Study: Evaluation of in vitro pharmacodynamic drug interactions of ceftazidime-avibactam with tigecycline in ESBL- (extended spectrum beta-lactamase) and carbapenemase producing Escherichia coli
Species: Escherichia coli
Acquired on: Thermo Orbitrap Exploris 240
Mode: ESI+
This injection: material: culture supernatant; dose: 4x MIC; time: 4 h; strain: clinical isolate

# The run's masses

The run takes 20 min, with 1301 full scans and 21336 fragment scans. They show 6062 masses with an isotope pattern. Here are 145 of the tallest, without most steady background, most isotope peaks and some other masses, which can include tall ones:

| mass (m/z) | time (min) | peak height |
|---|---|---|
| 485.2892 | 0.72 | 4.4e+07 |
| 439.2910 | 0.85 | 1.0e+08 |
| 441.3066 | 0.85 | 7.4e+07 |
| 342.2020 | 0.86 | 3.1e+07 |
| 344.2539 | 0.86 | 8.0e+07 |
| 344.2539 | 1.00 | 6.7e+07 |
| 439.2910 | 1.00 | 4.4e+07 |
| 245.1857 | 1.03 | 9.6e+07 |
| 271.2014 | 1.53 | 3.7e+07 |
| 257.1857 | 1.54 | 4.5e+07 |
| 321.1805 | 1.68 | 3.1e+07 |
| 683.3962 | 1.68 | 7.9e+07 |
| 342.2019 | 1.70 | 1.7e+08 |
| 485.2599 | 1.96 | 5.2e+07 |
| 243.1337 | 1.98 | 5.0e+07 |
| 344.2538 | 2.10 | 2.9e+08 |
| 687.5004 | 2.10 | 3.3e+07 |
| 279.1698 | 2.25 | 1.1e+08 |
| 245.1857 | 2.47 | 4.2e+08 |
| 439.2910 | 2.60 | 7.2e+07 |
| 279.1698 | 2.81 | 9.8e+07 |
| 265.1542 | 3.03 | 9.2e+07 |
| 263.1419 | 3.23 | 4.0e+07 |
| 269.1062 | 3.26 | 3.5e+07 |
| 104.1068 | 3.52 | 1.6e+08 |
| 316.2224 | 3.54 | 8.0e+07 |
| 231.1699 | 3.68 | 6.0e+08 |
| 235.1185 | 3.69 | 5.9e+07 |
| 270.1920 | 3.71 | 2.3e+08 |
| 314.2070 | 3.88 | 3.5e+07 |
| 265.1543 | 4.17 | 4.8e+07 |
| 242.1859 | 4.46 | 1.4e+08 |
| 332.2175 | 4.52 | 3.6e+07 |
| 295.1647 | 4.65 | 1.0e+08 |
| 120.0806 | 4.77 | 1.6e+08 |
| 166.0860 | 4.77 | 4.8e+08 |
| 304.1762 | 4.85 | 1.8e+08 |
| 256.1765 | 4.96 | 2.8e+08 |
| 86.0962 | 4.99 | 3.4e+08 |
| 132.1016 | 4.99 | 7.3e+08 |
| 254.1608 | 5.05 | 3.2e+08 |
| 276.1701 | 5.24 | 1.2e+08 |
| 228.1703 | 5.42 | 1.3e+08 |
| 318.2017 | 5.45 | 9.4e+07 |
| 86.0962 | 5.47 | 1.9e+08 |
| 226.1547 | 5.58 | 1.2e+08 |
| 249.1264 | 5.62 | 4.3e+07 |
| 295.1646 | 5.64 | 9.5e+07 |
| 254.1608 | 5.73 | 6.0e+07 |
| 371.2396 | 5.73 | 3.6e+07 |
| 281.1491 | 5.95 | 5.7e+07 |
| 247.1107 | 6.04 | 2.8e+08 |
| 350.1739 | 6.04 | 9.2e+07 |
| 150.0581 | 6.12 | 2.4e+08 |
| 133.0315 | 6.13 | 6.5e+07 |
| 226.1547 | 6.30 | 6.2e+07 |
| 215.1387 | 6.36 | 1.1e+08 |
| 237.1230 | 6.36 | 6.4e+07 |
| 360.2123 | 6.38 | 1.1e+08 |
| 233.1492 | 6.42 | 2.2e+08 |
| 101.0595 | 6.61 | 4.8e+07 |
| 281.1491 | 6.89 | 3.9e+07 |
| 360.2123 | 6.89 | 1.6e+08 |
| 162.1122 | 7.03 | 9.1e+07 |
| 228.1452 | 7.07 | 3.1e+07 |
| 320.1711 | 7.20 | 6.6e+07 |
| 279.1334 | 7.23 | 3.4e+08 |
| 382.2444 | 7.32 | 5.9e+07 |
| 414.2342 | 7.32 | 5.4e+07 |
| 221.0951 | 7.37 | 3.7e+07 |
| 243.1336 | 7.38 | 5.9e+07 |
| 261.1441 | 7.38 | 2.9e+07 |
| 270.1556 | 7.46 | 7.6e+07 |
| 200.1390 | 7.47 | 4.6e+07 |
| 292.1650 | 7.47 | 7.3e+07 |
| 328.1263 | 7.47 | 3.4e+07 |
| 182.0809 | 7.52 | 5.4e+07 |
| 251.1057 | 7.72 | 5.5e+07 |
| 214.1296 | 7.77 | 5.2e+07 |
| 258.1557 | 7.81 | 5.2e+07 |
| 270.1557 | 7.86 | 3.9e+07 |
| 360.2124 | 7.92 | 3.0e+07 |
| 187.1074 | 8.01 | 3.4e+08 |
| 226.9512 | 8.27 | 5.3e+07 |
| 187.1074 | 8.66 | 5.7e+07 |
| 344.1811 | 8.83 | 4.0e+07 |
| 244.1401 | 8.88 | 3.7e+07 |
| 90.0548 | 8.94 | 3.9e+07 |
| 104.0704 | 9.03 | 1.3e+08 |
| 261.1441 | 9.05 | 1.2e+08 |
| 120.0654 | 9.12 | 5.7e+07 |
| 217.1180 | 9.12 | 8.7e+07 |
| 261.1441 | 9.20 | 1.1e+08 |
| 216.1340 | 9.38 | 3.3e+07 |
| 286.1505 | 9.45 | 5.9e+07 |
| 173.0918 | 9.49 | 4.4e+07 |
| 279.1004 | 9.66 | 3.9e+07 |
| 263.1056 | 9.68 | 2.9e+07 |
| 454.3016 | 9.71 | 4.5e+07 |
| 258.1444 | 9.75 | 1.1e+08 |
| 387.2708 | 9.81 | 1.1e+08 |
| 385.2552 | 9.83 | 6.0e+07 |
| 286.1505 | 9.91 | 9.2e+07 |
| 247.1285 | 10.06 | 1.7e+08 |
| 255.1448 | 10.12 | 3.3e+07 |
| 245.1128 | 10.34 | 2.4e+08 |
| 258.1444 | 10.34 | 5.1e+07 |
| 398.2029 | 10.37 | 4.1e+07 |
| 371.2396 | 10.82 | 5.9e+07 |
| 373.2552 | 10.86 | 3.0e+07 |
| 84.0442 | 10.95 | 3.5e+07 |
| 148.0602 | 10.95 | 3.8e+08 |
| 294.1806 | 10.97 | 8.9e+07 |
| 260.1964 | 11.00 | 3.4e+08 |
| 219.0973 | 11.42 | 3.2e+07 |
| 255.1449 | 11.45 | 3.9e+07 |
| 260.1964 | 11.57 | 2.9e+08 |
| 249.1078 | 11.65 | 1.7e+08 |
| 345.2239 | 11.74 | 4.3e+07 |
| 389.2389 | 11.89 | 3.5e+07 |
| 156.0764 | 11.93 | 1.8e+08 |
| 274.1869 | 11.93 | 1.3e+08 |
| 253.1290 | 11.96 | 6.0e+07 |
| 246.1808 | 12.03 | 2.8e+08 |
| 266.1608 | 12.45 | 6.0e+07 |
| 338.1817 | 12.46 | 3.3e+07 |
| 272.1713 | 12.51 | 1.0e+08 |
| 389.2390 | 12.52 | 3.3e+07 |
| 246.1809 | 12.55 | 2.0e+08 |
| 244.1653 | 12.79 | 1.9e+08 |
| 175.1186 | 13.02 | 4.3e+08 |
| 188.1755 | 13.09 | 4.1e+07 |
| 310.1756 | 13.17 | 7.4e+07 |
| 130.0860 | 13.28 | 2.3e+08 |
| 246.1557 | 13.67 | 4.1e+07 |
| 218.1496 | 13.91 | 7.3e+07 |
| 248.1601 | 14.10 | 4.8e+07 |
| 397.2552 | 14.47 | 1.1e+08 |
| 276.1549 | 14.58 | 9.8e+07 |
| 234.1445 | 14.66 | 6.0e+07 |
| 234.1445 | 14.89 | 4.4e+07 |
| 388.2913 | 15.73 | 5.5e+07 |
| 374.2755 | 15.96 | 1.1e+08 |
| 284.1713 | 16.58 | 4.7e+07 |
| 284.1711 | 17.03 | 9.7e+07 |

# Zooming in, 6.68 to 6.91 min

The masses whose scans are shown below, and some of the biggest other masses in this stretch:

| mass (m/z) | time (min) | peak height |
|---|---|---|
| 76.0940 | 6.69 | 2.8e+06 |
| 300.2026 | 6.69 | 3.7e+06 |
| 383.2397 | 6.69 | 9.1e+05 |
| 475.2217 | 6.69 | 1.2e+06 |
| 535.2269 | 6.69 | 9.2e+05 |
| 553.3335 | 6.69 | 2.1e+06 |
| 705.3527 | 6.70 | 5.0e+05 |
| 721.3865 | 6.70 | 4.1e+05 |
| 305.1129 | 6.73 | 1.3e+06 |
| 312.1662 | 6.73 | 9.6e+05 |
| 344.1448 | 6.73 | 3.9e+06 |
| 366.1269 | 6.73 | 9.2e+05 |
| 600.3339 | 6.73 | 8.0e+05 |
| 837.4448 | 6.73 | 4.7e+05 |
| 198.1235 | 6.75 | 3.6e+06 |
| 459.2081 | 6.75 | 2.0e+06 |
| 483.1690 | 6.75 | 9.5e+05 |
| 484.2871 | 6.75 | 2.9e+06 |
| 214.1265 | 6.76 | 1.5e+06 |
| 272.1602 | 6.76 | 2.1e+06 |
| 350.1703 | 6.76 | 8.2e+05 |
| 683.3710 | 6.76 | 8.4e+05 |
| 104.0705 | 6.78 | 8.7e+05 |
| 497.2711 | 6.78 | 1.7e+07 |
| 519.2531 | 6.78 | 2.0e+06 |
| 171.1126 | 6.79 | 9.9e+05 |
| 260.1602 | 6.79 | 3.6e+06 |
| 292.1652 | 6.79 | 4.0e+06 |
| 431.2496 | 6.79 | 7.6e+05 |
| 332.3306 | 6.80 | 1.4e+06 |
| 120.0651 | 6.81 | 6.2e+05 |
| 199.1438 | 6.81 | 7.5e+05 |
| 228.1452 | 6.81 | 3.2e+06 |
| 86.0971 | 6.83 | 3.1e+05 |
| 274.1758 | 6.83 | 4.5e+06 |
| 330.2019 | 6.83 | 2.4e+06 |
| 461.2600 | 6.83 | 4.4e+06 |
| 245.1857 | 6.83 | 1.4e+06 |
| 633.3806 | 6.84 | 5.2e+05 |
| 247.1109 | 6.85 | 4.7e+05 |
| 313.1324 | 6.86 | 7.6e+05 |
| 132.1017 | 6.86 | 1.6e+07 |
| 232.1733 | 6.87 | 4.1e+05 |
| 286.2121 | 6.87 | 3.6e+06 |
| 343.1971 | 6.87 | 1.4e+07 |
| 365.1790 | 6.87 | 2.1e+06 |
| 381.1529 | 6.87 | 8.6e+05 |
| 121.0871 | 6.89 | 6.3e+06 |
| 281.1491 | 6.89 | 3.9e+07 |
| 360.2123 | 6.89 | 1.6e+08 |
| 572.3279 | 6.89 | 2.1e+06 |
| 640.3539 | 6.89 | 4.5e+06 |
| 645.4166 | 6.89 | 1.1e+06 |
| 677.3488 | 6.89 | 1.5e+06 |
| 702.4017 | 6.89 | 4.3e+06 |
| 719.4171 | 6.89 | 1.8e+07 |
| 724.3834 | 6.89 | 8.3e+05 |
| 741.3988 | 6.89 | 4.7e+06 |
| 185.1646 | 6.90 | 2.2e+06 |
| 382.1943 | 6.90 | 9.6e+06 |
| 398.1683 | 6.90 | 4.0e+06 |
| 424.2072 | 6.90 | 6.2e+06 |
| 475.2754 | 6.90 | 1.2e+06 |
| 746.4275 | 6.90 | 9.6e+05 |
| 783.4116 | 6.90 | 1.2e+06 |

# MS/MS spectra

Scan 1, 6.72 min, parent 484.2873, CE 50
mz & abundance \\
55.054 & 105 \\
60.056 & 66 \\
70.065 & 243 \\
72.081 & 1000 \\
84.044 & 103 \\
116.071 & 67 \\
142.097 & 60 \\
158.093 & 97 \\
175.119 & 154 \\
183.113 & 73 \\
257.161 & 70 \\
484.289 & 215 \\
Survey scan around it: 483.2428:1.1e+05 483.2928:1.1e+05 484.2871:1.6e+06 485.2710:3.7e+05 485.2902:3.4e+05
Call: Fragments: 175.119 C6H15N4O2+, 72.081 C4H10N+, 70.065 C4H8N+. Composition C21H38N7O6+; not identified further. Estimated probability 0.93.

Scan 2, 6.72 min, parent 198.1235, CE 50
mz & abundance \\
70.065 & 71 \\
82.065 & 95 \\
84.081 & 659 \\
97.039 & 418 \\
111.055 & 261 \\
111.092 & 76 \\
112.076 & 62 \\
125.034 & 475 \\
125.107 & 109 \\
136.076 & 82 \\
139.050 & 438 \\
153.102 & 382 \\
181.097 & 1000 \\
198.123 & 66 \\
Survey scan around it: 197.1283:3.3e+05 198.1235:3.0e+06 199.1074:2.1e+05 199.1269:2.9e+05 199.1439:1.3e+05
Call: Assigned product ions: 181.097 C9H13N2O2+, 153.102 C8H13N2O+, 139.050 C6H7N2O2+, 125.034 C5H5N2O2+, 97.039 C4H5N2O+, 84.081 C5H10N+. Composition C9H16N3O2+; not identified further. Estimated probability 0.99.

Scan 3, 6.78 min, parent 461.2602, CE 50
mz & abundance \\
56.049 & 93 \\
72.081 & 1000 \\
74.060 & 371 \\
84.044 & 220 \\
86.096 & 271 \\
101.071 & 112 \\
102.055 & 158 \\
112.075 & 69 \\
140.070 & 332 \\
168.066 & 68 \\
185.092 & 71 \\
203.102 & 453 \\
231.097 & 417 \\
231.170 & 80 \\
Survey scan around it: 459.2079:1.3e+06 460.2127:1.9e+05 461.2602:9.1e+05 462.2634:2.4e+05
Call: Fragments: 231.097 C9H15N2O5+, 203.102 C8H15N2O4+, 74.060 C3H8NO+, 72.081 C4H10N+. Ion C20H37N4O8+, likely [M+H]+ of C20H36N4O8; structure open. Estimated probability 1.00.
Candidates for C20H36N4O8 [M+H]+, with the chance of each: CC(C)CC(NC(=O)C(NC(=O)C(CCC(=O)O)NC(=O)C(N)C(C)O)C(C)C)C(=O)O (in silico): 0.14; CCC(C)C(NC(=O)C(NC(=O)C(CCC(=O)O)NC(=O)C(N)C(C)O)C(C)C)C(=O)O (in silico): 0.06; not listed: 0.80

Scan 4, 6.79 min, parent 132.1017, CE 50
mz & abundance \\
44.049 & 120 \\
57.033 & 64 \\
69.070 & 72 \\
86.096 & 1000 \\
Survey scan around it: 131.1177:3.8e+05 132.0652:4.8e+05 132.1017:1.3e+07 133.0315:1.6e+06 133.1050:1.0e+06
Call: Losses: CH2O2 (formic acid (or H2O + CO)) to 86.096, C4H8O2 (C4H8O2) to 44.049. Diagnostic: 86.096 leucine/isoleucine immonium. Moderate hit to Leucine, OC(=O)C(N)CC(C)C; C6H13NO2 as [M+H]+. The formula is firmer than the structure. Ambiguous: Norleucine (CCCCC(N)C(=O)O) fits too. (Organic acids and derivatives / Carboxylic acids and derivatives)

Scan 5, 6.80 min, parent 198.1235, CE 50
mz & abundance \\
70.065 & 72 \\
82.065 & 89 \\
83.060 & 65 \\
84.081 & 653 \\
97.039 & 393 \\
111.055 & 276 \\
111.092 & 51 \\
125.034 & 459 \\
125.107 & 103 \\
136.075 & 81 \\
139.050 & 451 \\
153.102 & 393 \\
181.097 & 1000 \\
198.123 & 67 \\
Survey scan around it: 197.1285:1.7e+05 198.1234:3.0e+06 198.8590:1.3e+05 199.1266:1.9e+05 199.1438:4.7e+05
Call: Assigned product ions: 181.097 C9H13N2O2+, 125.034 C5H5N2O2+, 84.081 C5H10N+. Composition C9H16N3O2+; not identified further. Estimated probability 0.99.

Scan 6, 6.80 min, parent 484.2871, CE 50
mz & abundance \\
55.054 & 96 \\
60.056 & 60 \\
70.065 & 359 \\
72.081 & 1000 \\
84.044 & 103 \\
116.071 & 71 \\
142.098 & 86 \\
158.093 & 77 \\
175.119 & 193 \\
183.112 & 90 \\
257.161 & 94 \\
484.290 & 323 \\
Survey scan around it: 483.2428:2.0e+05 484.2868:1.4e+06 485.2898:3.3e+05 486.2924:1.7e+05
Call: Fragments: 72.081 C4H10N+, 70.065 C4H8N+. Ion C21H38N7O6+, likely [M+H]+ of C21H37N7O6; structure open. Estimated probability 0.91.
Candidates for C21H37N7O6 [M+H]+, with the chance of each: CC(C)C(NC(=O)C1CCC(=O)N1)C(=O)NC(C(=O)NC(CCCNC(=N)N)C(=O)O)C(C)C (in silico): 0.14; not listed: 0.86

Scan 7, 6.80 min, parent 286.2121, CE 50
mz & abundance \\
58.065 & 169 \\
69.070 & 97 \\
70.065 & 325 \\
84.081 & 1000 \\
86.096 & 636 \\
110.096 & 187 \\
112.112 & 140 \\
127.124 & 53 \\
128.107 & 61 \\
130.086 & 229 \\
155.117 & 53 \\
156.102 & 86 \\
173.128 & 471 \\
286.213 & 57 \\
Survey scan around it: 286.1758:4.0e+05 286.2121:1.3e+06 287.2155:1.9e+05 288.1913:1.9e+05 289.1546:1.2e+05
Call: Fragments: 173.128 C8H17N2O2+, 130.086 C6H12NO2+, 110.096 C7H12N+, 86.096 C5H12N+, 84.081 C5H10N+, 70.065 C4H8N+. Best ion formula, uncertain: C14H28N3O3+. Estimated probability 0.82. Likely class: Carboxylic acids and derivatives.

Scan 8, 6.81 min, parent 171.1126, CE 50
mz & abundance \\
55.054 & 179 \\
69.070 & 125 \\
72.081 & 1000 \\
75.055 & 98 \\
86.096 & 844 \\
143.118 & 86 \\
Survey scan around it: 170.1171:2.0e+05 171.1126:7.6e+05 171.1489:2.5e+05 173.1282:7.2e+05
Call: Assigned product ions: 86.096 C5H12N+, 72.081 C4H10N+, 69.070 C5H9+, 55.054 C4H7+. Composition C8H15N2O2+; not identified further. Estimated probability 1.00.

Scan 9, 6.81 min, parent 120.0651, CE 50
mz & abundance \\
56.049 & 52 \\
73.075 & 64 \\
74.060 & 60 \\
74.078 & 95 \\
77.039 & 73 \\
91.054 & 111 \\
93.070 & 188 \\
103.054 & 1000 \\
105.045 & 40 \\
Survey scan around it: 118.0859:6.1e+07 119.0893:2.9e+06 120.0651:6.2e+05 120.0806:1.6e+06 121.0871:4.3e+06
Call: Fragments: 74.060 C3H8NO+, 56.049 C3H6N+. Composition C4H10NO3+; not identified further. The spectrum may be mixed.

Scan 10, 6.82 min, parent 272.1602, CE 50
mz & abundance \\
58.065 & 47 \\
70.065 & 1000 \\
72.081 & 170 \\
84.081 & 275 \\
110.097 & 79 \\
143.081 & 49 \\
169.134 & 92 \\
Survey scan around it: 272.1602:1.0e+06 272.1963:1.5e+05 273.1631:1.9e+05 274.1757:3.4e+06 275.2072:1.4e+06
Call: Assigned product ions: 169.134 C9H17N2O+, 143.081 C6H11N2O2+, 110.097 C7H12N+, 84.081 C5H10N+, 72.081 C4H10N+, 70.065 C4H8N+. Ion C12H22N3O4+, likely [M+H]+ of C12H21N3O4; structure open. Estimated probability 0.99. Likely class: Carboxylic acids and derivatives.

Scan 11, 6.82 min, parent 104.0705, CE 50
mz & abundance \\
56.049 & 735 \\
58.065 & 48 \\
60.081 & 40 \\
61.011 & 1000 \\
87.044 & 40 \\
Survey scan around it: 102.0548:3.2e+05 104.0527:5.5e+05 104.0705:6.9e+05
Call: Assigned product ions: 58.065 C3H8N+, 56.049 C3H6N+. Ion C4H10NO2+, likely [M+H]+ of C4H9NO2; structure open. Some main peaks are unassigned, so the spectrum may be mixed.

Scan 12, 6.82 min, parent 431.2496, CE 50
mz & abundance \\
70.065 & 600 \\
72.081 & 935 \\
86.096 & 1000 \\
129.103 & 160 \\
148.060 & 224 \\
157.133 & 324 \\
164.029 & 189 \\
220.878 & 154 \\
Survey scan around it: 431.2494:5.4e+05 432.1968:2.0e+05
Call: Fragment formulas: 86.096 C5H12N+, 72.081 C4H10N+. Ion C19H35N4O7+, likely [M+H]+ of C19H34N4O7; structure open. Estimated probability 0.97. Likely class: Polypeptides.

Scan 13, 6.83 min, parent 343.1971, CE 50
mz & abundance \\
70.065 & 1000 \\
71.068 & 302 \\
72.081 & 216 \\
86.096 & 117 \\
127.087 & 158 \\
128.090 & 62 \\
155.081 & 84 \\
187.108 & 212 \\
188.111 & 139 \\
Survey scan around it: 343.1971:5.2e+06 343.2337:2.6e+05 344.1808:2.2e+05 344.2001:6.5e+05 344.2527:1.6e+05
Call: Peaks explained: 72.081 C4H10N+, 70.065 C4H8N+. Ion C15H27N4O5+, likely [M+H]+ of C15H26N4O5; structure open. Estimated probability 0.99. Likely class: Polypeptides.

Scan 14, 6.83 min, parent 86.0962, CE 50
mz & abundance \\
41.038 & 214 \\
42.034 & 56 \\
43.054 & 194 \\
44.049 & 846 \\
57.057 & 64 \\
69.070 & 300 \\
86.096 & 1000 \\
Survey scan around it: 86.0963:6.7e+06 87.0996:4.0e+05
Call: Assigned product ions: 69.070 C5H9+, 44.049 C2H6N+, 41.038 C3H5+. Composition C5H12N+; not identified further. Possibly formed in the source. Estimated probability 1.00.

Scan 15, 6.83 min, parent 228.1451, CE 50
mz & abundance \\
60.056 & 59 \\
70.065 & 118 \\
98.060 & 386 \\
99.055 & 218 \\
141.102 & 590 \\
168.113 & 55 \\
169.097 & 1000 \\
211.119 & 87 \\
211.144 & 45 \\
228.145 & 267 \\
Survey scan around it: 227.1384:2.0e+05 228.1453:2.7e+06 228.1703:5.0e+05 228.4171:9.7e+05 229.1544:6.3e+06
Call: Peaks explained: 169.097 C8H13N2O2+, 141.102 C7H13N2O+, 98.060 C5H8NO+. Ion C9H18N5O2+, likely [M+H]+ of C9H17N5O2; structure open. Estimated probability 0.97. Likely class: Carboxylic acids and derivatives.
Candidates for C9H17N5O2 [M+H]+, with the chance of each: CC1NC(=O)C(CCCNC(=N)N)NC1=O (in silico): 0.15; not listed: 0.85

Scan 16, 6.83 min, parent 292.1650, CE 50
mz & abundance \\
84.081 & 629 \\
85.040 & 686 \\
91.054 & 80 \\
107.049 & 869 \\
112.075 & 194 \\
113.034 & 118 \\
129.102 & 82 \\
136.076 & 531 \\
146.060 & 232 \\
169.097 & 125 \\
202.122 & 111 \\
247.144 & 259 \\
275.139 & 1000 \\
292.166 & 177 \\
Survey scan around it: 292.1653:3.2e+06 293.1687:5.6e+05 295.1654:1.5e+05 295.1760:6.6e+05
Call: Fragment formulas: 275.139 C15H19N2O3+, 107.049 C7H7O+, 85.040 C3H5N2O+, 84.081 C5H10N+. Composition C15H22N3O3+; not identified further. Estimated probability 0.99. Likely class: Carboxylic acids and derivatives.

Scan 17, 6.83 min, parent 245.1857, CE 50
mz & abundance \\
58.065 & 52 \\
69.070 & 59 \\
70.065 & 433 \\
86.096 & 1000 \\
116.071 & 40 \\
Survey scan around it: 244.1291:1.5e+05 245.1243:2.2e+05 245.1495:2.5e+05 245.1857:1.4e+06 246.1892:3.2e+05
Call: Fragment formulas: 86.096 C5H12N+, 70.065 C4H8N+. Tentatively H-Leu-Ile-OH, CCC(C)C(NC(=O)C(N)CC(C)C)C(=O)O or a related isomer (C12H24N2O3, [M+H]+). Estimated probability 0.56. Likely class: Carboxylic acids and derivatives.

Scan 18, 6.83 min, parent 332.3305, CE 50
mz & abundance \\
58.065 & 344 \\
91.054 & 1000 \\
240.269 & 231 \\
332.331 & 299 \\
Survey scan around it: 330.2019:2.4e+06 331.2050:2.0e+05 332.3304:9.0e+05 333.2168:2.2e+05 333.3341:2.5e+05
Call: Fragment formulas: 240.269 C16H34N+, 91.054 C7H7+, 58.065 C3H8N+. Composition C23H42N+; not identified further. Estimated probability 1.00. Likely class: Benzene and substituted derivatives.

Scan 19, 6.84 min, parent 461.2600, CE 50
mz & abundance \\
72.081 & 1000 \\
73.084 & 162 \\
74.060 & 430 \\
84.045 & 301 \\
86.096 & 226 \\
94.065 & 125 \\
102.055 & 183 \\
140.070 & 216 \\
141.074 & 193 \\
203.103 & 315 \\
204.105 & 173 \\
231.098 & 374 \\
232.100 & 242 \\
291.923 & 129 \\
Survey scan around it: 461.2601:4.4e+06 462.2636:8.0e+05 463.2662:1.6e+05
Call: Assigned ions: 203.103 C8H15N2O4+, 140.070 C7H10NO2+, 86.096 C5H12N+, 84.045 C4H6NO+, 74.060 C3H8NO+, 72.081 C4H10N+. Ion C20H37N4O8+, likely [M+H]+ of C20H36N4O8; structure open. Estimated probability 0.94.
Candidates for C20H36N4O8 [M+H]+, with the chance of each: CC(C)CC(NC(=O)C(NC(=O)C(CCC(=O)O)NC(=O)C(N)C(C)O)C(C)C)C(=O)O (in silico): 0.14; CCC(C)C(NC(=O)C(NC(=O)C(CCC(=O)O)NC(=O)C(N)C(C)O)C(C)C)C(=O)O (in silico): 0.06; not listed: 0.80

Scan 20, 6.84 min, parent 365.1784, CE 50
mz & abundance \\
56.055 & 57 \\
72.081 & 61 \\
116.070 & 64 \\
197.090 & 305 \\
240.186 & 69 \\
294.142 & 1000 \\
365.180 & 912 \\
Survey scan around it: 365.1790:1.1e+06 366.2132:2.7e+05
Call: Elutes with scan 13, and together they fit one molecule, C15H26N4O5, as [M+H]+ there and [M+Na]+ here. That would make the ion C15H26N4NaO5+.
Candidates for C15H26N4O5 [M+Na]+, with the chance of each: CC(NC(=O)C1CCCN1C(=O)CNC(=O)C(N)C(C)C)C(=O)O (in silico): 0.20; not listed: 0.80

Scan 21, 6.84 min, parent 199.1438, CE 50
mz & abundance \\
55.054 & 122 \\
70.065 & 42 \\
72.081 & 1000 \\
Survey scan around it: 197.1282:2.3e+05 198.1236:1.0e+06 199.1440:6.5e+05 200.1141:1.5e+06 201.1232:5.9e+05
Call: Peaks explained: 72.081 C4H10N+, 70.065 C4H8N+, 55.054 C4H7+. Composition C10H19N2O2+; not identified further. Estimated probability 1.00.
Candidates for C10H18N2O2 [M+H]+, with the chance of each: 3,6-Diisopropylpiperazine-2,5-dione, CC(C)C1NC(=O)C(C(C)C)NC1=O: 0.22; 3-propan-2-yl-6-propylpiperazine-2,5-dione, CCCC1NC(=O)C(C(C)C)NC1=O: 0.14; not listed: 0.64

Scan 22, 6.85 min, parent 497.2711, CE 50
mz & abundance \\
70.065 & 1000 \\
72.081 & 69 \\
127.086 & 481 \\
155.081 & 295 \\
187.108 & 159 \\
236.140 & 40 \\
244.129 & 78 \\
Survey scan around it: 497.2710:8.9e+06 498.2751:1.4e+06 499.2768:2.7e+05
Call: Peaks explained: 127.086 C6H11N2O+, 70.065 C4H8N+. Tentatively CC(NC(=O)C1CCCN1C(=O)CNC(=O)C(NC(=O)C1CCCN1C(=O)CN)C(C)C)C(=O)O or a related isomer (C22H36N6O7, [M+H]+). Estimated probability 0.55. Likely class: Polypeptides.

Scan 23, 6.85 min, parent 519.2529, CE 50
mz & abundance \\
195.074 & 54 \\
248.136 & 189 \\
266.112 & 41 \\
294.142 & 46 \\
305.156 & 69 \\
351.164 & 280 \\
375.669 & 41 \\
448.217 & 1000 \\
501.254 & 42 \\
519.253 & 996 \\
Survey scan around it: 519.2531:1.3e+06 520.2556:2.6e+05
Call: Appears at about the same time as scan 22, and the two masses fit one molecule, C22H36N6O7, as [M+H]+ there and [M+Na]+ here. That would make the ion C22H36N6NaO7+.
Candidates for C22H36N6O7 [M+Na]+, with the chance of each: CC(NC(=O)C1CCCN1C(=O)CNC(=O)C(NC(=O)C1CCCN1C(=O)CN)C(C)C)C(=O)O: 0.38; not listed: 0.62

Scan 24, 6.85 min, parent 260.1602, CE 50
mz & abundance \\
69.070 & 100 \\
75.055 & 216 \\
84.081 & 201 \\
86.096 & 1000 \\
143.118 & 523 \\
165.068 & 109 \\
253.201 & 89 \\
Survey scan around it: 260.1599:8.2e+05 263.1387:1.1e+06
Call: Assigned ions: 143.118 C7H15N2O+, 86.096 C5H12N+, 84.081 C5H10N+, 75.055 C2H7N2O+. Ion C11H22N3O4+, likely [M+H]+ of C11H21N3O4; structure open. Estimated probability 0.95.
Candidates for C11H21N3O4 [M+H]+, with the chance of each: Gly-Ile-Ala, CCC(C)C(NC(=O)CN)C(=O)NC(C)C(=O)O: 0.22; Gly-Leu-Ala, CC(C)CC(NC(=O)CN)C(=O)NC(C)C(=O)O: 0.06; Gly-Ala-Ile, CCC(C)C(NC(=O)C(C)NC(=O)CN)C(=O)O: 0.05; not listed: 0.67

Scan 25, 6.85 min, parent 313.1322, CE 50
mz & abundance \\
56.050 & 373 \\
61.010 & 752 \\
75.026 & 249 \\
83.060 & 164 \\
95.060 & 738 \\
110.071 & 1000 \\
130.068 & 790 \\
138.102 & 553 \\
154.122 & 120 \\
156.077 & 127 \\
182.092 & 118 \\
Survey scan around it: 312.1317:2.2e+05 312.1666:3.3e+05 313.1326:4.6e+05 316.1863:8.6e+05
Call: Fragments: 130.068 C6H12NS+, 110.071 C5H8N3+. Best ion formula, uncertain: C13H21N4O3S+. Estimated probability 0.53.

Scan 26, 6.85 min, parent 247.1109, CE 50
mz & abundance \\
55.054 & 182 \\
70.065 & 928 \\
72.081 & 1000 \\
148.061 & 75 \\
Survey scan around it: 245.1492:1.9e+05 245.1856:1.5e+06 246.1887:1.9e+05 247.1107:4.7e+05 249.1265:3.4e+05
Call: Assigned ions: 72.081 C4H10N+, 70.065 C4H8N+, 55.054 C4H7+. Tentatively Prolyl-Methionine, CSCCC(NC(=O)C1CCCN1)C(=O)O or a related isomer (C10H18N2O3S, [M+H]+). Estimated probability 0.70. Likely class: Carboxylic acids and derivatives.

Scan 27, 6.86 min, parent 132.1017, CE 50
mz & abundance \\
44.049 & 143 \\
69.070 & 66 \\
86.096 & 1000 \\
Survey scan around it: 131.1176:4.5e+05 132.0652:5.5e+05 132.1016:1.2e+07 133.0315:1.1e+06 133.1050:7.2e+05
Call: C6H13NO2, [M+H]+: Leucine or an isomer (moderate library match). CC(C)CC(N)C(=O)O Could also be Norleucine (CCCCC(N)C(=O)O). (Organic acids and derivatives > Carboxylic acids and derivatives)

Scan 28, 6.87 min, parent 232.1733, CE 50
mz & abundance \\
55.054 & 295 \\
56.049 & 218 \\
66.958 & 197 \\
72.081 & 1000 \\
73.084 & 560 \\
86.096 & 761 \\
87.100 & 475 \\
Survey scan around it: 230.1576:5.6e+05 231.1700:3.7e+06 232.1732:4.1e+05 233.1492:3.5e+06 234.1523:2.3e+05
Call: Tentatively ValylIsoleucine, CCC(C)C(NC(=O)C(N)C(C)C)C(=O)O or a related isomer (C11H22N2O3, [M+H]+). Estimated probability 0.51. Likely class: Carboxylic acids and derivatives. The selected precursor is its M+1 isotope peak.

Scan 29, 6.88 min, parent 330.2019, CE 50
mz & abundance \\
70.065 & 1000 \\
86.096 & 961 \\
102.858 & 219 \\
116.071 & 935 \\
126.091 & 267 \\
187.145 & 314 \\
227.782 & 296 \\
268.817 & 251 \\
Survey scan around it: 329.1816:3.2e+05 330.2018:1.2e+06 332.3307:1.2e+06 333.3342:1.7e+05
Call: Fragment formulas: 126.091 C7H12NO+, 116.071 C5H10NO2+, 86.096 C5H12N+, 70.065 C4H8N+. Tentatively Ile-Thr-Pro, CCC(C)C(N)C(=O)NC(C(=O)N1CCCC1C(=O)O)C(C)O or a related isomer (C15H27N3O5, [M+H]+). Estimated probability 0.52. Likely class: Carboxylic acids and derivatives.
Candidates for C15H27N3O5 [M+H]+, with the chance of each: Ile-Thr-Pro, CCC(C)C(N)C(=O)NC(C(=O)N1CCCC1C(=O)O)C(C)O: 0.06; Leu-Thr-Pro, CC(C)CC(N)C(=O)NC(C(=O)N1CCCC1C(=O)O)C(C)O: 0.04; not listed: 0.90

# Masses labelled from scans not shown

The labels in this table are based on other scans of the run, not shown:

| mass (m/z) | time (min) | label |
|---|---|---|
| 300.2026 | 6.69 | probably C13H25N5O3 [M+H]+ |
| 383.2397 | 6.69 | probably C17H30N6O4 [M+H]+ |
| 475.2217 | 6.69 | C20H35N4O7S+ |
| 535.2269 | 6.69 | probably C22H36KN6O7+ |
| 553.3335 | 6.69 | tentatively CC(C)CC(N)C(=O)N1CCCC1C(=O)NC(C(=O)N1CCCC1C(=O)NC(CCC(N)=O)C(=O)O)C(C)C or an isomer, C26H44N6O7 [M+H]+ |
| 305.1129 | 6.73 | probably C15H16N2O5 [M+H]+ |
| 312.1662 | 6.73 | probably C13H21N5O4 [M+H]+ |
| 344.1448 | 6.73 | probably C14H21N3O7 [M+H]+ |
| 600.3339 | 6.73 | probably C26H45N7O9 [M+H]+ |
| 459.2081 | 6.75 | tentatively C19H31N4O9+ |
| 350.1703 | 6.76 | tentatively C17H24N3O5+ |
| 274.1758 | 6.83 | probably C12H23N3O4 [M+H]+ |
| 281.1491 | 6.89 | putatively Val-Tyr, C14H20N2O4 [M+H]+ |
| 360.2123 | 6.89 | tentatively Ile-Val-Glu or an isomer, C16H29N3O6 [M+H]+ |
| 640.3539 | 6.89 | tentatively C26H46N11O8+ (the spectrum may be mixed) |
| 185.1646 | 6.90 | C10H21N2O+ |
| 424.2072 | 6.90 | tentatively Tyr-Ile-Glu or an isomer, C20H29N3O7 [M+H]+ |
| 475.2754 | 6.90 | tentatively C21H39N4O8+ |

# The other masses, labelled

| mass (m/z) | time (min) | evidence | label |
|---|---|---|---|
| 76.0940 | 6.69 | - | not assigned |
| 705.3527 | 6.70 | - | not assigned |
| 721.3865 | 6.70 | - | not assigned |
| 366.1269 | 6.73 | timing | probably [M+Na]+ of the molecule that gives 344.1448 (C14H21N3O7) |
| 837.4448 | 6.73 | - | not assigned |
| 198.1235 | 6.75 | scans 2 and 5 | C9H16N3O2+ |
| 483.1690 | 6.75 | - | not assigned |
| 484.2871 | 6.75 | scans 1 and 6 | probably C21H37N7O6 [M+H]+ |
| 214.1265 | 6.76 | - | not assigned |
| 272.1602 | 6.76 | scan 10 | probably C12H21N3O4 [M+H]+ |
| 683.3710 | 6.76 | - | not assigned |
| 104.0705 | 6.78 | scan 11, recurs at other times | probably C4H9NO2 [M+H]+ (the spectrum may be mixed) (perhaps background, or a peak's tail) |
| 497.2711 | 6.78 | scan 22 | tentatively CC(NC(=O)C1CCCN1C(=O)CNC(=O)C(NC(=O)C1CCCN1C(=O)CN)C(C)C)C(=O)O or an isomer, C22H36N6O7 [M+H]+ |
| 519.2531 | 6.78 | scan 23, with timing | probably [M+Na]+ of the molecule that gives 497.2711 (C22H36N6O7) |
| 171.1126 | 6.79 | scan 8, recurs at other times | C8H15N2O2+ (perhaps background, or a peak's tail) |
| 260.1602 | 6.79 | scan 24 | probably C11H21N3O4 [M+H]+ |
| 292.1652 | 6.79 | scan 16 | C15H22N3O3+ |
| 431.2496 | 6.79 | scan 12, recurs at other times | probably C19H34N4O7 [M+H]+ (perhaps background, or a peak's tail) |
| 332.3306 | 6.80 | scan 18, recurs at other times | C23H42N+ (perhaps background, or a peak's tail) |
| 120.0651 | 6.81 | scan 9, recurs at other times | probably C4H10NO3+ (the spectrum may be mixed) (perhaps background, or a peak's tail) |
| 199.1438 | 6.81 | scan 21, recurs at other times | C10H19N2O2+ (perhaps background, or a peak's tail) |
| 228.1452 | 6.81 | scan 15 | probably C9H17N5O2 [M+H]+ |
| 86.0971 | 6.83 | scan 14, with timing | C5H12N+, probably an in-source fragment of the molecule that gives 330.2019 (tentatively Ile-Thr-Pro or an isomer) |
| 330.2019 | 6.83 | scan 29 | tentatively Ile-Thr-Pro or an isomer, C15H27N3O5 [M+H]+ |
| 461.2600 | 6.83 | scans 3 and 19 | probably C20H36N4O8 [M+H]+ |
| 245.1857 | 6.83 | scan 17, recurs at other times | tentatively H-Leu-Ile-OH or an isomer, C12H24N2O3 [M+H]+ (perhaps background, or a peak's tail) |
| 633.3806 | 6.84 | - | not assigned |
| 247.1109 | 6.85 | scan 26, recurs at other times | tentatively Prolyl-Methionine or an isomer, C10H18N2O3S [M+H]+ (perhaps background, or a peak's tail) |
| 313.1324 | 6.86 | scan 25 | tentatively C13H21N4O3S+ |
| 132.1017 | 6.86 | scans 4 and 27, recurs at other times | tentatively Leucine or an isomer, C6H13NO2 [M+H]+ (perhaps background, or a peak's tail) |
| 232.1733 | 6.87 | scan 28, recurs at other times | perhaps an isotope peak of C11H23N2O3+ (perhaps background, or a peak's tail) |
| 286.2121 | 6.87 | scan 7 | tentatively C14H28N3O3+ |
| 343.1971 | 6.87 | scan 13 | probably C15H26N4O5 [M+H]+ |
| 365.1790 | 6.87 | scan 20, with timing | probably [M+Na]+ of the molecule that gives 343.1971 (C15H26N4O5) |
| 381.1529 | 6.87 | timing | probably [M+K]+ of the molecule that gives 343.1971 (C15H26N4O5) |
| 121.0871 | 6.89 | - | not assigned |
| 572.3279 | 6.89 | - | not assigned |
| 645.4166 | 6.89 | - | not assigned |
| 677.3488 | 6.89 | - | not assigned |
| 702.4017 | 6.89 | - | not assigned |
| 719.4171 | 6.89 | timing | probably [2M+H]+ of the molecule that gives 360.2123 (tentatively Ile-Val-Glu or an isomer) |
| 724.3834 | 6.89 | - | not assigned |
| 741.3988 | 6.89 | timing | probably [2M+Na]+ of the molecule that gives 360.2123 (tentatively Ile-Val-Glu or an isomer) |
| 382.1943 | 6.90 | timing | probably [M+Na]+ of the molecule that gives 360.2123 (tentatively Ile-Val-Glu or an isomer) |
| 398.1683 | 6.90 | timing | probably [M+K]+ of the molecule that gives 360.2123 (tentatively Ile-Val-Glu or an isomer) |
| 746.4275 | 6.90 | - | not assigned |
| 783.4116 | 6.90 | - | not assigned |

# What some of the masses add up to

- At 6.73 min, 2 masses probably come from one molecule, C14H21N3O7: 344.1448 [M+H]+ and 366.1269 [M+Na]+.
- At 6.78 min, 2 masses probably come from one molecule, tentatively CC(NC(=O)C1CCCN1C(=O)CNC(=O)C(NC(=O)C1CCCN1C(=O)CN)C(C)C)C(=O)O or an isomer (C22H36N6O7): 497.2711 [M+H]+ and 519.2531 [M+Na]+.
- At 6.83 min, 2 masses probably come from one molecule, tentatively Ile-Thr-Pro or an isomer (C15H27N3O5): 330.2019 [M+H]+ and 86.0971 fragment.
- At 6.87 min, 3 masses probably come from one molecule, C15H26N4O5: 343.1971 [M+H]+, 365.1790 [M+Na]+ and 381.1529 [M+K]+.
- At 6.89 min, 5 masses probably come from one molecule, tentatively Ile-Val-Glu or an isomer (C16H29N3O6): 360.2123 [M+H]+, 382.1943 [M+Na]+, 398.1683 [M+K]+, 719.4171 [2M+H]+ and 741.3988 [2M+Na]+.